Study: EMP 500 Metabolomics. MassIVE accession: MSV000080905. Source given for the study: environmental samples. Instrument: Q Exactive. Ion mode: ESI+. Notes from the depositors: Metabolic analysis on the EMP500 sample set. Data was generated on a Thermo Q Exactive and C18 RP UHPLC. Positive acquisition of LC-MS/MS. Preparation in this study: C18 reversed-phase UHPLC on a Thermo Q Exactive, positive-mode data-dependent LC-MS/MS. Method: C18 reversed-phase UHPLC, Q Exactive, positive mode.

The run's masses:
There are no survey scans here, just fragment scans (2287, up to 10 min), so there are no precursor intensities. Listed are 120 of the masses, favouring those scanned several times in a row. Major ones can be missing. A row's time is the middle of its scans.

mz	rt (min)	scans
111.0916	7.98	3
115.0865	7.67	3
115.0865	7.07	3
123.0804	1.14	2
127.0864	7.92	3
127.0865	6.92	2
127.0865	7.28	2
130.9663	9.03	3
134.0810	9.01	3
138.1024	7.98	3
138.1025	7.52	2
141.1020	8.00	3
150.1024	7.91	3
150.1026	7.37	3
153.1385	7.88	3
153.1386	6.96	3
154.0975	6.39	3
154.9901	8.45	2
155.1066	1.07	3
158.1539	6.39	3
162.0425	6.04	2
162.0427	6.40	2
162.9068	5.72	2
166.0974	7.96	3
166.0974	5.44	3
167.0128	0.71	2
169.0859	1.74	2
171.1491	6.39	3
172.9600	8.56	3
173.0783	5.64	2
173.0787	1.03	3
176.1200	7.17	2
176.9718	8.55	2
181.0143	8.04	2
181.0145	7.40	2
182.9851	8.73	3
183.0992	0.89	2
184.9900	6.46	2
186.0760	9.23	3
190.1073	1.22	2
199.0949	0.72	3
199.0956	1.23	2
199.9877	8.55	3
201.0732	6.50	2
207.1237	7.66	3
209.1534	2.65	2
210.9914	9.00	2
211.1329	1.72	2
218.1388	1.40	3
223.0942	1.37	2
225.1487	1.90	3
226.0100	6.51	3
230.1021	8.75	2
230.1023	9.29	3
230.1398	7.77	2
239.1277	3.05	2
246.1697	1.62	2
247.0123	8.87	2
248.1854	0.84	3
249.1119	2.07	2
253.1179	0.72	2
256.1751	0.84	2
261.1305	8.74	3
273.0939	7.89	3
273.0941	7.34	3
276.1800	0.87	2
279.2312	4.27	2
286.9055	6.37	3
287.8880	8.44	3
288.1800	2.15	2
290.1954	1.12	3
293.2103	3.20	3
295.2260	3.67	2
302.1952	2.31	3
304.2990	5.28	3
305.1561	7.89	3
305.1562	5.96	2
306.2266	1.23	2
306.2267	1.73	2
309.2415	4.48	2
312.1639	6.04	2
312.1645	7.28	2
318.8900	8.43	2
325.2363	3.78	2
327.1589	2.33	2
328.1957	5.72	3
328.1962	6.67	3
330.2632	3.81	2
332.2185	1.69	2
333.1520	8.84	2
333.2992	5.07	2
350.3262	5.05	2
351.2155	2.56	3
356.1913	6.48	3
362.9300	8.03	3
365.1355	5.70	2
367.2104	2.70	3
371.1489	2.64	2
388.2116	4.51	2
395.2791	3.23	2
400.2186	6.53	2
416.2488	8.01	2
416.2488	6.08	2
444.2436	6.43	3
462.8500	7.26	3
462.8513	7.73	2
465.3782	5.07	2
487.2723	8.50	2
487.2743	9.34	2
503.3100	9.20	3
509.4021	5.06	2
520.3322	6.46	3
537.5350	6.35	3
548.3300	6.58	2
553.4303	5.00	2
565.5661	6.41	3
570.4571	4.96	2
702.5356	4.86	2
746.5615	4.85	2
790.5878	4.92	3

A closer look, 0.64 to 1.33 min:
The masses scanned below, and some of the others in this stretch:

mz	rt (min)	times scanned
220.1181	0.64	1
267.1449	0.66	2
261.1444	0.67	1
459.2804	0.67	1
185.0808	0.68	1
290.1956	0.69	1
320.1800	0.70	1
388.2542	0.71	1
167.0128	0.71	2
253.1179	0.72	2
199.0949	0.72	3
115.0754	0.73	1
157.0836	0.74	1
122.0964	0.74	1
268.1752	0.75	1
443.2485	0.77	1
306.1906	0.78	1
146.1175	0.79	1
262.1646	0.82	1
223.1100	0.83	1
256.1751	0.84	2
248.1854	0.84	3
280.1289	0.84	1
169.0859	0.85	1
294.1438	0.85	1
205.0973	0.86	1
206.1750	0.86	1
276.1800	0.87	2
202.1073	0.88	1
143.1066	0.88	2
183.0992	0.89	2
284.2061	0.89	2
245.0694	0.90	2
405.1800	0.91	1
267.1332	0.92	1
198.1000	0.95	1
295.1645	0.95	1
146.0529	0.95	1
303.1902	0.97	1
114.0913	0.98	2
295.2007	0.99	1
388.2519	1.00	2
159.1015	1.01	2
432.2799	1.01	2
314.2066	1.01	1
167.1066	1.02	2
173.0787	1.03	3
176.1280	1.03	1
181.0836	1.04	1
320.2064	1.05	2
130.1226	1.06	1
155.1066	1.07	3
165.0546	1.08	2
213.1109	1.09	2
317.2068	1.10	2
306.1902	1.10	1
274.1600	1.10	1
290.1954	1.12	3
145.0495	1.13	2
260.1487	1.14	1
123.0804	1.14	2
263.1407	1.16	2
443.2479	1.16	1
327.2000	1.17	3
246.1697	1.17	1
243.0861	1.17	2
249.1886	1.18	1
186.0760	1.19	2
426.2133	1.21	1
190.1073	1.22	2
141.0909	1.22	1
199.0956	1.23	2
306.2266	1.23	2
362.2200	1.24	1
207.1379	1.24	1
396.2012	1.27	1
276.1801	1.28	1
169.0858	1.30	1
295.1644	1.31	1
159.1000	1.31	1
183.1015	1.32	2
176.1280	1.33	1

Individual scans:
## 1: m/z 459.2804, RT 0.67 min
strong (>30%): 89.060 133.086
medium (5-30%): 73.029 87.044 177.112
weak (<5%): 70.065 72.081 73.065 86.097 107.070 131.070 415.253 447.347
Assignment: Tentatively decaethylene glycol, OCCOCCOCCOCCOCCOCCOCCOCCOCCOCCO (C20H42O11, [M+H]+). Estimated probability 0.67. Likely class: Organooxygen compounds.
Candidates for C20H42O11 [M+H]+, with the chance of each: 0.67 decaethylene glycol, OCCOCCOCCOCCOCCOCCOCCOCCOCCOCCO; 0.33 something else
Peak assignments: 73.029 C3H5O2+; 87.044 C4H7O2+; 89.060 C4H9O2+; 133.086 C6H13O3+; 177.112 C8H17O4+

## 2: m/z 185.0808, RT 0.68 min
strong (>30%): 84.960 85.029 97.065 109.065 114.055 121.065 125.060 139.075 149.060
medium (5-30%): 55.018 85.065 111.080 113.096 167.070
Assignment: Neutral losses: 2 H2O to 149.060, CH2O2 to 139.075, C2H4O2 to 125.060, CH2O2 + H2O to 121.065. By mass alone: 114.055 C5H8NO2+, 85.029 C4H5O2+, 55.018 C3H3O+.

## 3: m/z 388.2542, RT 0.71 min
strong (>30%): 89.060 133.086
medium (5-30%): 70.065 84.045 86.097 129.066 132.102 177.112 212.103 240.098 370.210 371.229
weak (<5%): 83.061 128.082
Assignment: Likely Octaethylene glycol, OCCOCCOCCOCCOCCOCCOCCOCCO (C16H34O9, [M+NH4]+). Estimated probability 0.86. Likely class: Organooxygen compounds.
Candidates for C16H34O9 [M+NH4]+, with the chance of each: 0.86 Octaethylene glycol, OCCOCCOCCOCCOCCOCCOCCOCCO; 0.14 something else
Peak assignments: 89.060 C4H9O2+ from *CCOCCO; 133.086 C6H13O3+ from *CCOCCOCCO; 177.112 C8H17O4+ from *CCOCCOCCOCCO; 371.229 C16H35O9+

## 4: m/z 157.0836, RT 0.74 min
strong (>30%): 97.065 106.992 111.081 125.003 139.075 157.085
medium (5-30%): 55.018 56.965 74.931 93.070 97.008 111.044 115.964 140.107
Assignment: Tentative composition C6H14NaO3+. This scan alone may not settle the call.

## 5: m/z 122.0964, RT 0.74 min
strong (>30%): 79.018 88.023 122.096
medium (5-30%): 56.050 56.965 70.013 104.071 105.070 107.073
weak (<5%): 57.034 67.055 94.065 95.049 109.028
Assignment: Composition C8H12N+; not identified further. This scan alone may not settle the call. Much of the strong signal is not assigned to this ion.

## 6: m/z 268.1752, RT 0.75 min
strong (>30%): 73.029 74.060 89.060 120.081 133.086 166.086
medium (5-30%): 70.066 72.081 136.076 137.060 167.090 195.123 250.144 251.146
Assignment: Likely formula C11H25NO6 ([M+H]+, ion C11H26NO6+). Estimated probability 0.72.
Candidates for C11H25NO6 [M+H]+, with the chance of each: 0.17 NCOCCOCCOCCOCCOCCO (in silico); 0.83 something else
Peak assignments: 70.066 C4H8N+; 72.081 C4H10N+; 73.029 C3H5O2+; 74.060 C3H8NO+; 89.060 C4H9O2+; 120.081 C8H10N+; 133.086 C6H13O3+; 136.076 C8H10NO+; 137.060 C8H9O2+; 166.086 C9H12NO2+; 195.123 C8H19O5+

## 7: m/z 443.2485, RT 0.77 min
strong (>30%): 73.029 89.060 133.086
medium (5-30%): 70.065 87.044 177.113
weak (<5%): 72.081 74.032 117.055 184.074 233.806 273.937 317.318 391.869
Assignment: Likely formula C19H38O11 ([M+H]+, ion C19H39O11+). Estimated probability 0.76.
Candidates for C19H38O11 [M+H]+, with the chance of each: 0.17 O=COCCOCCOCCOCCOCCOCCOCCOCCOCCO (in silico); 0.05 O=C(O)CCOCCOCCOCCOCCOCCOCCOCCOCCO; 0.78 something else
Peak assignments: 73.029 C3H5O2+; 87.044 C4H7O2+; 89.060 C4H9O2+; 133.086 C6H13O3+; 177.113 C8H17O4+

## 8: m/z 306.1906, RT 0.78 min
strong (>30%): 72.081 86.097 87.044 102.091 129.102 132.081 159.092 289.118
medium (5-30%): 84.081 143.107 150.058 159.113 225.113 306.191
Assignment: Tentative composition C14H28NO6+. This scan alone may not settle the call. Estimated probability 0.85.
Peak assignments: 72.081 C4H10N+; 84.081 C5H10N+; 86.097 C5H12N+; 87.044 C4H7O2+; 102.091 C5H12NO+; 132.081 C9H10N+; 143.107 C8H15O2+; 225.113 C12H17O4+; 306.191 C14H28NO6+ (precursor)

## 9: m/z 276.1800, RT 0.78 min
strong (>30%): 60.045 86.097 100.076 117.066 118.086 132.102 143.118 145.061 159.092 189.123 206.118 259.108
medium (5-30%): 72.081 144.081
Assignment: Tentative composition C13H26NO5+. This scan alone may not settle the call. Estimated probability 0.78.
Peak assignments: 60.045 C2H6NO+; 72.081 C4H10N+; 86.097 C5H12N+; 100.076 C5H10NO+; 118.086 C5H12NO2+; 132.102 C6H14NO2+; 144.081 C10H10N+; 206.118 C12H16NO2+

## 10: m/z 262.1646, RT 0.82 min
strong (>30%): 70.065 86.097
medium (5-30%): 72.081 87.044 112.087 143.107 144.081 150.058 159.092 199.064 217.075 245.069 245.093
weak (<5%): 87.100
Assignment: Composition C12H24NO5+; not identified further. This scan alone may not settle the call. Estimated probability 0.96.
Peak assignments: 87.044 C4H7O2+; 143.107 C8H15O2+

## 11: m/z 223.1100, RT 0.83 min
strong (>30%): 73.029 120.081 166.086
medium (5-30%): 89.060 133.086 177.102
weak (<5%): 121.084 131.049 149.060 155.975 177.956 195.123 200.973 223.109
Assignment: By mass alone: 89.060 C4H9O2+, 73.029 C3H5O2+. Often a marker: 89.060 (polyethylene glycol unit); isomers are possible.

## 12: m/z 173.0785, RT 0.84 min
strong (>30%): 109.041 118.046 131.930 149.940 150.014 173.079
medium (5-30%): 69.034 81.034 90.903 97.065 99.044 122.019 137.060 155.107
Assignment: Tentative composition C6H14NaO4+. Much of the strong signal is not assigned to this ion.

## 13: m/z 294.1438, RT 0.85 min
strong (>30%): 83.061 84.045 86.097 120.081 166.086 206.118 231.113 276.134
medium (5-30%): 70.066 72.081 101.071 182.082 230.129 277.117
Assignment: [M+H]+ of C14H19N3O4; a weak lead is Gln-Phe, NC(=O)CCC(N)C(=O)NC(Cc1ccccc1)C(=O)O or something close to it. Estimated probability 0.52. Likely class: Carboxylic acids and derivatives.
Candidates for C14H19N3O4 [M+H]+, with the chance of each: 0.42 Gln-Phe, NC(=O)CCC(N)C(=O)NC(Cc1ccccc1)C(=O)O; 0.03 Phe-Gln, NC(=O)CCC(NC(=O)C(N)Cc1ccccc1)C(=O)O; 0.55 something else
Peak assignments: 70.066 C4H8N+; 72.081 C4H10N+; 83.061 C4H7N2+; 84.045 C4H6NO+; 86.097 C5H12N+; 101.071 C4H9N2O+; 120.081 C8H10N+; 166.086 C9H12NO2+; 182.082 C9H12NO3+; 206.118 C12H16NO2+; 230.129 C13H16N3O+; 231.113 C13H15N2O2+; 276.134 C14H18N3O3+; 277.117 C14H17N2O4+

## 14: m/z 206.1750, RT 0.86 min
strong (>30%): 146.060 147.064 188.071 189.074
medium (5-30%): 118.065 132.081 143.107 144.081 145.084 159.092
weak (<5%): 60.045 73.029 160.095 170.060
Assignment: Tentative composition C10H24NO3+. This scan alone may not settle the call. Much of the strong signal is not assigned to this ion.

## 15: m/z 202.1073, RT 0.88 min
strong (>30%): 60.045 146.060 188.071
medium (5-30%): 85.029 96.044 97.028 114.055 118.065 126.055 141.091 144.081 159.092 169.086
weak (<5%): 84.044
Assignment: Composition C9H16NO4+; not identified further.

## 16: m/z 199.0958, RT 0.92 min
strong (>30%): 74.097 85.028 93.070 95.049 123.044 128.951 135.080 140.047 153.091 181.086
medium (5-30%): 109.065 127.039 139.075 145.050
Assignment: Neutral losses: H2O to 181.086, CH2O2 to 153.091, C2H4O2 to 139.075, CH2O2 + H2O to 135.080. By mass alone: 93.070 C7H9+, 85.028 C4H5O2+.

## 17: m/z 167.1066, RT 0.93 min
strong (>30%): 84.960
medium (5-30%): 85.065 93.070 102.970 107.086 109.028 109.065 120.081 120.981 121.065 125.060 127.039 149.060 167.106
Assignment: Neutral losses: C3H6 to 125.060, C2H4O2 to 107.086. By mass alone: 120.081 C8H10N+, 107.086 C8H11+, 93.070 C7H9+.

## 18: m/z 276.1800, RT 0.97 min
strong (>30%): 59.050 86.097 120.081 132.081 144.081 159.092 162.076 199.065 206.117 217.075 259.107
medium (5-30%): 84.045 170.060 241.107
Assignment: Tentative composition C13H26NO5+. This scan alone may not settle the call. Estimated probability 0.70.
Peak assignments: 59.050 C3H7O+; 84.045 C4H6NO+; 86.097 C5H12N+; 120.081 C8H10N+; 132.081 C9H10N+; 144.081 C10H10N+; 162.076 C6H12NO4+; 206.117 C12H16NO2+

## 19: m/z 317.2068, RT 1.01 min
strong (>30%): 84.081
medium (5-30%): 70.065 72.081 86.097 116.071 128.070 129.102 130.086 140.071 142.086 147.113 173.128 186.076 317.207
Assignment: Likely formula C15H28N2O5 ([M+H]+, ion C15H29N2O5+). Estimated probability 0.78. Likely class: Carboxylic acids and derivatives.
Candidates for C15H28N2O5 [M+H]+, with the chance of each: 0.13 9-[[(5S)-5-amino-5-carboxypentyl]amino]-9-oxononanoic acid, NC(CCCCNC(=O)CCCCCCCC(=O)O)C(=O)O; 0.04 9-[[(1S)-5-amino-1-carboxypentyl]amino]-9-oxononanoic acid, NCCCCC(NC(=O)CCCCCCCC(=O)O)C(=O)O (in silico); 0.83 something else
Peak assignments: 70.065 C4H8N+; 72.081 C4H10N+; 84.081 C5H10N+; 86.097 C5H12N+; 116.071 C5H10NO2+; 128.070 C6H10NO2+; 129.102 C6H13N2O+; 130.086 C6H12NO2+; 140.071 C7H10NO2+; 142.086 C7H12NO2+; 147.113 C6H15N2O2+; 173.128 C8H17N2O2+; 186.076 C8H12NO4+; 317.207 C15H29N2O5+ (precursor)

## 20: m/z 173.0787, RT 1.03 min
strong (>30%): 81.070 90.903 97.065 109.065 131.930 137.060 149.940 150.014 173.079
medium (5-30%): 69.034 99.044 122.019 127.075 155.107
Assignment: Tentative composition C6H14NaO4+. This scan alone may not settle the call. Much of the strong signal is not assigned to this ion.

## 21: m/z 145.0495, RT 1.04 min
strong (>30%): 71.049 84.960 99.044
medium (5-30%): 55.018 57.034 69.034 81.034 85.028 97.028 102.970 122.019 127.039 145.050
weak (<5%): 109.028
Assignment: Tentative composition C6H9O4+. Estimated probability 0.88.
Peak assignments: 55.018 C3H3O+; 57.034 C3H5O+; 69.034 C4H5O+; 71.049 C4H7O+; 81.034 C5H5O+; 85.028 C4H5O2+; 97.028 C5H5O2+; 99.044 C5H7O2+; 109.028 C6H5O2+; 127.039 C6H7O3+; 145.050 C6H9O4+ (precursor)

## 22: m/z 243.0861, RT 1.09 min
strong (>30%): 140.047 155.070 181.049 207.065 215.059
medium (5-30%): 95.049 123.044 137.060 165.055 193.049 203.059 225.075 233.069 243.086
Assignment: Neutral losses: H2O to 225.075, 2 H2O to 207.065.

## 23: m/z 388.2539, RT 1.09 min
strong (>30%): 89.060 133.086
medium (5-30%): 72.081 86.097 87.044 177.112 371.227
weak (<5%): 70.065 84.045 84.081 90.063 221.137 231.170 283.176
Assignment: Likely Octaethylene glycol, OCCOCCOCCOCCOCCOCCOCCOCCO (C16H34O9, [M+NH4]+). Estimated probability 0.90. Likely class: Organooxygen compounds.
Candidates for C16H34O9 [M+NH4]+, with the chance of each: 0.90 Octaethylene glycol, OCCOCCOCCOCCOCCOCCOCCOCCO; 0.10 something else
Peak assignments: 87.044 C4H7O2+; 89.060 C4H9O2+ from *CCOCCO; 133.086 C6H13O3+ from *CCOCCOCCO; 177.112 C8H17O4+ from *CCOCCOCCOCCO; 371.227 C16H35O9+

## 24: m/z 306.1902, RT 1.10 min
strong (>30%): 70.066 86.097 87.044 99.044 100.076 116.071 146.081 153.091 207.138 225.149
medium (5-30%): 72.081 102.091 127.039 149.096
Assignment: Tentative composition C14H28NO6+. Estimated probability 0.86.
Candidates for C14H27NO6 [M+H]+, with the chance of each: 0.26 amiprilose, CN(C)CCCOC1C(C(O)CO)OC2OC(C)(C)OC21; 0.03 CCOC(=O)CN1CCOCCOCCOCCOCC1; 0.71 something else
Peak assignments: 70.066 C4H8N+; 72.081 C4H10N+; 86.097 C5H12N+; 87.044 C4H7O2+; 99.044 C5H7O2+; 100.076 C5H10NO+; 102.091 C5H12NO+; 116.071 C5H10NO2+; 127.039 C6H7O3+; 146.081 C6H12NO3+; 149.096 C10H13O+; 153.091 C9H13O2+; 207.138 C13H19O2+; 225.149 C13H21O3+

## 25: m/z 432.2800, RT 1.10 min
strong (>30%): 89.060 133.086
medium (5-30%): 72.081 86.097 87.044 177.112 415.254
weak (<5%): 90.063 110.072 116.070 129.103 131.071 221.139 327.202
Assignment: Likely Nonaethylene glycol, OCCOCCOCCOCCOCCOCCOCCOCCOCCO (C18H38O10, [M+NH4]+). Estimated probability 0.88. Likely class: Organooxygen compounds.
Candidates for C18H38O10 [M+NH4]+, with the chance of each: 0.88 Nonaethylene glycol, OCCOCCOCCOCCOCCOCCOCCOCCOCCO; 0.12 something else
Peak assignments: 87.044 C4H7O2+; 89.060 C4H9O2+ from *CCOCCO; 133.086 C6H13O3+ from *CCOCCOCCO; 177.112 C8H17O4+ from *CCOCCOCCOCCO; 415.254 C18H39O10+

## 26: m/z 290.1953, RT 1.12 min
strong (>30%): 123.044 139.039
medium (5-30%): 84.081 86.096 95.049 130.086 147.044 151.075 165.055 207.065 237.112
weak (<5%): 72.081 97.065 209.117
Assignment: Tentative composition C14H28NO5+. This scan alone may not settle the call. Estimated probability 0.88.
Peak assignments: 72.081 C4H10N+; 84.081 C5H10N+; 86.096 C5H12N+; 95.049 C6H7O+; 97.065 C6H9O+; 123.044 C7H7O2+; 130.086 C6H12NO2+; 139.039 C7H7O3+; 147.044 C9H7O2+; 151.075 C9H11O2+

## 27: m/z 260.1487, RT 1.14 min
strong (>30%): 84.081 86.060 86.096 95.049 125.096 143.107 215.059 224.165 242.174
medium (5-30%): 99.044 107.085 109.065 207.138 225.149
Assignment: Tentative composition C12H22NO5+. Estimated probability 0.86.
Peak assignments: 95.049 C6H7O+; 99.044 C5H7O2+; 107.085 C8H11+; 109.065 C7H9O+; 125.096 C8H13O+; 143.107 C8H15O2+

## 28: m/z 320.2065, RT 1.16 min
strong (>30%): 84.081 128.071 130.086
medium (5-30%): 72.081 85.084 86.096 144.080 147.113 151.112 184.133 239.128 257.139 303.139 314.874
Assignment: By mass alone: 151.112 C10H15O+, 147.113 C6H15N2O2+, 86.096 C5H12N+, 84.081 C5H10N+, 72.081 C4H10N+. Often a marker: 84.081 (lysine or pipecolate immonium); isomers are possible. Candidate ion formulas, none certain: C15H30NO6+, score 0.43.

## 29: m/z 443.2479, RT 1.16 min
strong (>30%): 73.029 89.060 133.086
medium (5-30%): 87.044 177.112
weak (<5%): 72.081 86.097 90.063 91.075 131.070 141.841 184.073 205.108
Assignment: Likely formula C19H38O11 ([M+H]+, ion C19H39O11+). Estimated probability 0.76.
Candidates for C19H38O11 [M+H]+, with the chance of each: 0.17 O=COCCOCCOCCOCCOCCOCCOCCOCCOCCO (in silico); 0.05 O=C(O)CCOCCOCCOCCOCCOCCOCCOCCOCCO; 0.78 something else
Peak assignments: 73.029 C3H5O2+; 87.044 C4H7O2+; 89.060 C4H9O2+; 133.086 C6H13O3+; 177.112 C8H17O4+

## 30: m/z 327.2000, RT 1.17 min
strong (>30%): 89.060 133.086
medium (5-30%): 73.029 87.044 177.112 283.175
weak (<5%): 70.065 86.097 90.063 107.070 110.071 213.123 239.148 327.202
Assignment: Likely heptaethylene glycol, OCCOCCOCCOCCOCCOCCOCCO (C14H30O8, [M+H]+). Estimated probability 0.74. Likely class: Organooxygen compounds.
Candidates for C14H30O8 [M+H]+, with the chance of each: 0.74 heptaethylene glycol, OCCOCCOCCOCCOCCOCCOCCO; 0.26 something else
Peak assignments: 73.029 C3H5O2+; 87.044 C4H7O2+; 89.060 C4H9O2+ from *CCOCCO; 133.086 C6H13O3+ from *CCOCCOCCO; 177.112 C8H17O4+ from *CCOCCOCCOCCO; 283.175 C12H27O7+; 327.202 C14H31O8+ (precursor)

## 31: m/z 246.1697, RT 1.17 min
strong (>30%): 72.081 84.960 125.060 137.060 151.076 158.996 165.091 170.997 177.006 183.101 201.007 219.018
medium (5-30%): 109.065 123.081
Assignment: Composition C12H24NO4+; not identified further.

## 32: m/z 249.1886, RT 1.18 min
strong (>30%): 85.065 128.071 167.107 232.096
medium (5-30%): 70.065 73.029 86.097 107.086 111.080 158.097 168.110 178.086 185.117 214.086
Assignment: Tentative composition C12H26NO4+. What was isolated is the M+1 isotope of that ion. Estimated probability 0.65.

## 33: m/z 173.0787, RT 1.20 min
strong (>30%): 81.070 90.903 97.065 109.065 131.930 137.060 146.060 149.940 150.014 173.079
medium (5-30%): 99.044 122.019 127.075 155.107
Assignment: Tentative composition C6H14NaO4+. This scan alone may not settle the call. Much of the strong signal is not assigned to this ion.

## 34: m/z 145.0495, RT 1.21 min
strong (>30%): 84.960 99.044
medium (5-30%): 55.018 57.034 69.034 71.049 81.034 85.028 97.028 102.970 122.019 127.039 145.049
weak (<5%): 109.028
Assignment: Tentative composition C6H9O4+. Estimated probability 0.88.
Peak assignments: 55.018 C3H3O+; 57.034 C3H5O+; 69.034 C4H5O+; 71.049 C4H7O+; 81.034 C5H5O+; 85.028 C4H5O2+; 97.028 C5H5O2+; 99.044 C5H7O2+; 127.039 C6H7O3+; 145.049 C6H9O4+ (precursor)

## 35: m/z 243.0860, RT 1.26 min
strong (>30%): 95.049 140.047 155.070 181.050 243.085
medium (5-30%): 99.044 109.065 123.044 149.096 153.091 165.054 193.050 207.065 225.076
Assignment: Tentatively 2,3-dihydroxy-1-(4-hydroxy-3,5-dimethoxyphenyl)propan-1-one, COc1cc(C(=O)C(O)CO)cc(OC)c1O (C11H14O6, [M+H]+). Estimated probability 0.59.
Candidates for C11H14O6 [M+H]+, with the chance of each: 0.59 2,3-dihydroxy-1-(4-hydroxy-3,5-dimethoxyphenyl)propan-1-one, COc1cc(C(=O)C(O)CO)cc(OC)c1O; 0.03 methyl 2-hydroxy-2-(4-hydroxy-3,5-dimethoxyphenyl)acetate, COC(=O)C(O)c1cc(OC)c(O)c(OC)c1; 0.38 something else
Peak assignments: 95.049 C6H7O+; 99.044 C5H7O2+; 109.065 C7H9O+; 123.044 C7H7O2+; 140.047 C7H8O3+•; 153.091 C9H13O2+; 155.070 C8H11O3+; 165.054 C9H9O3+; 181.050 C9H9O4+; 193.050 C10H9O4+; 207.065 C11H11O4+; 225.076 C11H13O5+; 243.085 C11H15O6+ (precursor)

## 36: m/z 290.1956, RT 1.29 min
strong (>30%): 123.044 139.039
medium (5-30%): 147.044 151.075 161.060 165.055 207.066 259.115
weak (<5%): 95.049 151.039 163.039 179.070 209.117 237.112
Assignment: Tentative composition C14H28NO5+. This scan alone may not settle the call. Estimated probability 0.68.
Peak assignments: 123.044 C7H7O2+; 139.039 C7H7O3+; 147.044 C9H7O2+; 151.075 C9H11O2+; 209.117 C12H17O3+

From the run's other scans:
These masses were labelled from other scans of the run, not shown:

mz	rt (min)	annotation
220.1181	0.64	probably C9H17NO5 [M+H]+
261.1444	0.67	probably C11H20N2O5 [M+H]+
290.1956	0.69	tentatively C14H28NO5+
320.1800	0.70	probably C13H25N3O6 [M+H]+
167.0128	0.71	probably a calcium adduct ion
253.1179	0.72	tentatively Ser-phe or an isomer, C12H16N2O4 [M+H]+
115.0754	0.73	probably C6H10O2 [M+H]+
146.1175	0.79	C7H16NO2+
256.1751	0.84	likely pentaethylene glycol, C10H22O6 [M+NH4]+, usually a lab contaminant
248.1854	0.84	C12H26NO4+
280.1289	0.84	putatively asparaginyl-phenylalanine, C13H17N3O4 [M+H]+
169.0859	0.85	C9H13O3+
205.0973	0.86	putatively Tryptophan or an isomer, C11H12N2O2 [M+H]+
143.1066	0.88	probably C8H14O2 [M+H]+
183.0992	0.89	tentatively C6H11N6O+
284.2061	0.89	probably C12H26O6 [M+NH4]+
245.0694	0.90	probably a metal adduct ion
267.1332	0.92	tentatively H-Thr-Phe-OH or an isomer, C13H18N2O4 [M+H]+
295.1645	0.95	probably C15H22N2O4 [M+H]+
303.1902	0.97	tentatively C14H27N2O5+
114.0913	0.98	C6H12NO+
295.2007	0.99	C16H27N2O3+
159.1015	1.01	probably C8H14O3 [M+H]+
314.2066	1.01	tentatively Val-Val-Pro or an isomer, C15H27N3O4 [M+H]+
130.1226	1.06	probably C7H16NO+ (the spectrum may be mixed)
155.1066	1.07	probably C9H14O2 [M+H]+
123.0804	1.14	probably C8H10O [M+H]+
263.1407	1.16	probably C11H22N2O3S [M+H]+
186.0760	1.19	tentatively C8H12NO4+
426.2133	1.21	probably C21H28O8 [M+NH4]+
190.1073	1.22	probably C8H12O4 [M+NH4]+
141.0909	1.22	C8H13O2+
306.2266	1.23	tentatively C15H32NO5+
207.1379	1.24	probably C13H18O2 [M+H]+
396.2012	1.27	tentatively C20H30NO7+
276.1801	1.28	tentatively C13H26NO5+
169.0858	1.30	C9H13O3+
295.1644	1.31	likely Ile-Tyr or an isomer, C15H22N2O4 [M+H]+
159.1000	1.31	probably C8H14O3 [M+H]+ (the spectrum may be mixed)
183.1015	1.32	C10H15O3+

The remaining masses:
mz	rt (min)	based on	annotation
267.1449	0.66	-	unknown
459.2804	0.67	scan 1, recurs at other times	tentatively decaethylene glycol, C20H42O11 [M+H]+, usually a lab contaminant (perhaps background, or a peak's tail)
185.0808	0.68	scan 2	unknown
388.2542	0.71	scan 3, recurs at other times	likely Octaethylene glycol, C16H34O9 [M+NH4]+, usually a lab contaminant (perhaps background, or a peak's tail)
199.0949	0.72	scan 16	unknown
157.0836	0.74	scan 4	tentatively C6H14NaO3+
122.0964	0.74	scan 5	probably C8H12N+ (the spectrum may be mixed)
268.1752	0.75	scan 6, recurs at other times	probably C11H25NO6 [M+H]+ (perhaps background, or a peak's tail)
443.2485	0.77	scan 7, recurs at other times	probably C19H38O11 [M+H]+ (perhaps background, or a peak's tail)
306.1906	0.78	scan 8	tentatively C14H28NO6+
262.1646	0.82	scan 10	probably C12H24NO5+
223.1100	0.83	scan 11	unknown
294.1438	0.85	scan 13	tentatively Gln-Phe or an isomer, C14H19N3O4 [M+H]+
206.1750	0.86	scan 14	tentatively C10H24NO3+ (the spectrum may be mixed)
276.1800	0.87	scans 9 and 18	tentatively C13H26NO5+
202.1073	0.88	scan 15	probably C9H16NO4+
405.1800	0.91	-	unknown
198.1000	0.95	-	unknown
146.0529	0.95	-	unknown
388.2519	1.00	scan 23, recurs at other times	likely Octaethylene glycol, C16H34O9 [M+NH4]+, usually a lab contaminant (perhaps background, or a peak's tail)
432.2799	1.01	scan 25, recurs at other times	likely Nonaethylene glycol, C18H38O10 [M+NH4]+, usually a lab contaminant (perhaps background, or a peak's tail)
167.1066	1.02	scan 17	unknown
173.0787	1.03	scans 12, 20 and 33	tentatively C6H14NaO4+ (the spectrum may be mixed)
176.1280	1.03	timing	probably [M+NH4]+ of the molecule that gives 159.1015 (C8H14O3)
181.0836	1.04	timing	probably [M+Na]+ of the molecule that gives 159.1015 (C8H14O3)
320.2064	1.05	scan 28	unknown
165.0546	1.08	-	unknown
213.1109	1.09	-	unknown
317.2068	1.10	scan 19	probably C15H28N2O5 [M+H]+
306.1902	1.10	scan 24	tentatively C14H28NO6+
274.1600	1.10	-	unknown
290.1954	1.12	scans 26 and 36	tentatively C14H28NO5+
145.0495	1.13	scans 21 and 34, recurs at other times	tentatively C6H9O4+ (perhaps background, or a peak's tail)
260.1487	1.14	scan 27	tentatively C12H22NO5+
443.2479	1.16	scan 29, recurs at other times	probably C19H38O11 [M+H]+ (perhaps background, or a peak's tail)
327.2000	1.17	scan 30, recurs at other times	likely heptaethylene glycol, C14H30O8 [M+H]+, usually a lab contaminant (perhaps background, or a peak's tail)
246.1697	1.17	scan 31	probably C12H24NO4+
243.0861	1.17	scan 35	tentatively 2,3-dihydroxy-1-(4-hydroxy-3,5-dimethoxyphenyl)propan-1-one, C11H14O6 [M+H]+
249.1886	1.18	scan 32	perhaps an isotope peak of C12H26NO4+
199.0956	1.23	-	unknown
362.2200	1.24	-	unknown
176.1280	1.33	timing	probably [M+NH4]+ of the molecule that gives 159.1000 (C8H14O3)

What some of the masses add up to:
- At 1.01 min, 3 masses probably come from one molecule, C8H14O3: 159.1015 [M+H]+, 181.0836 [M+Na]+ and 176.1280 [M+NH4]+.
- At 1.31 min, 2 masses probably come from one molecule, C8H14O3: 159.1000 [M+H]+ and 176.1280 [M+NH4]+.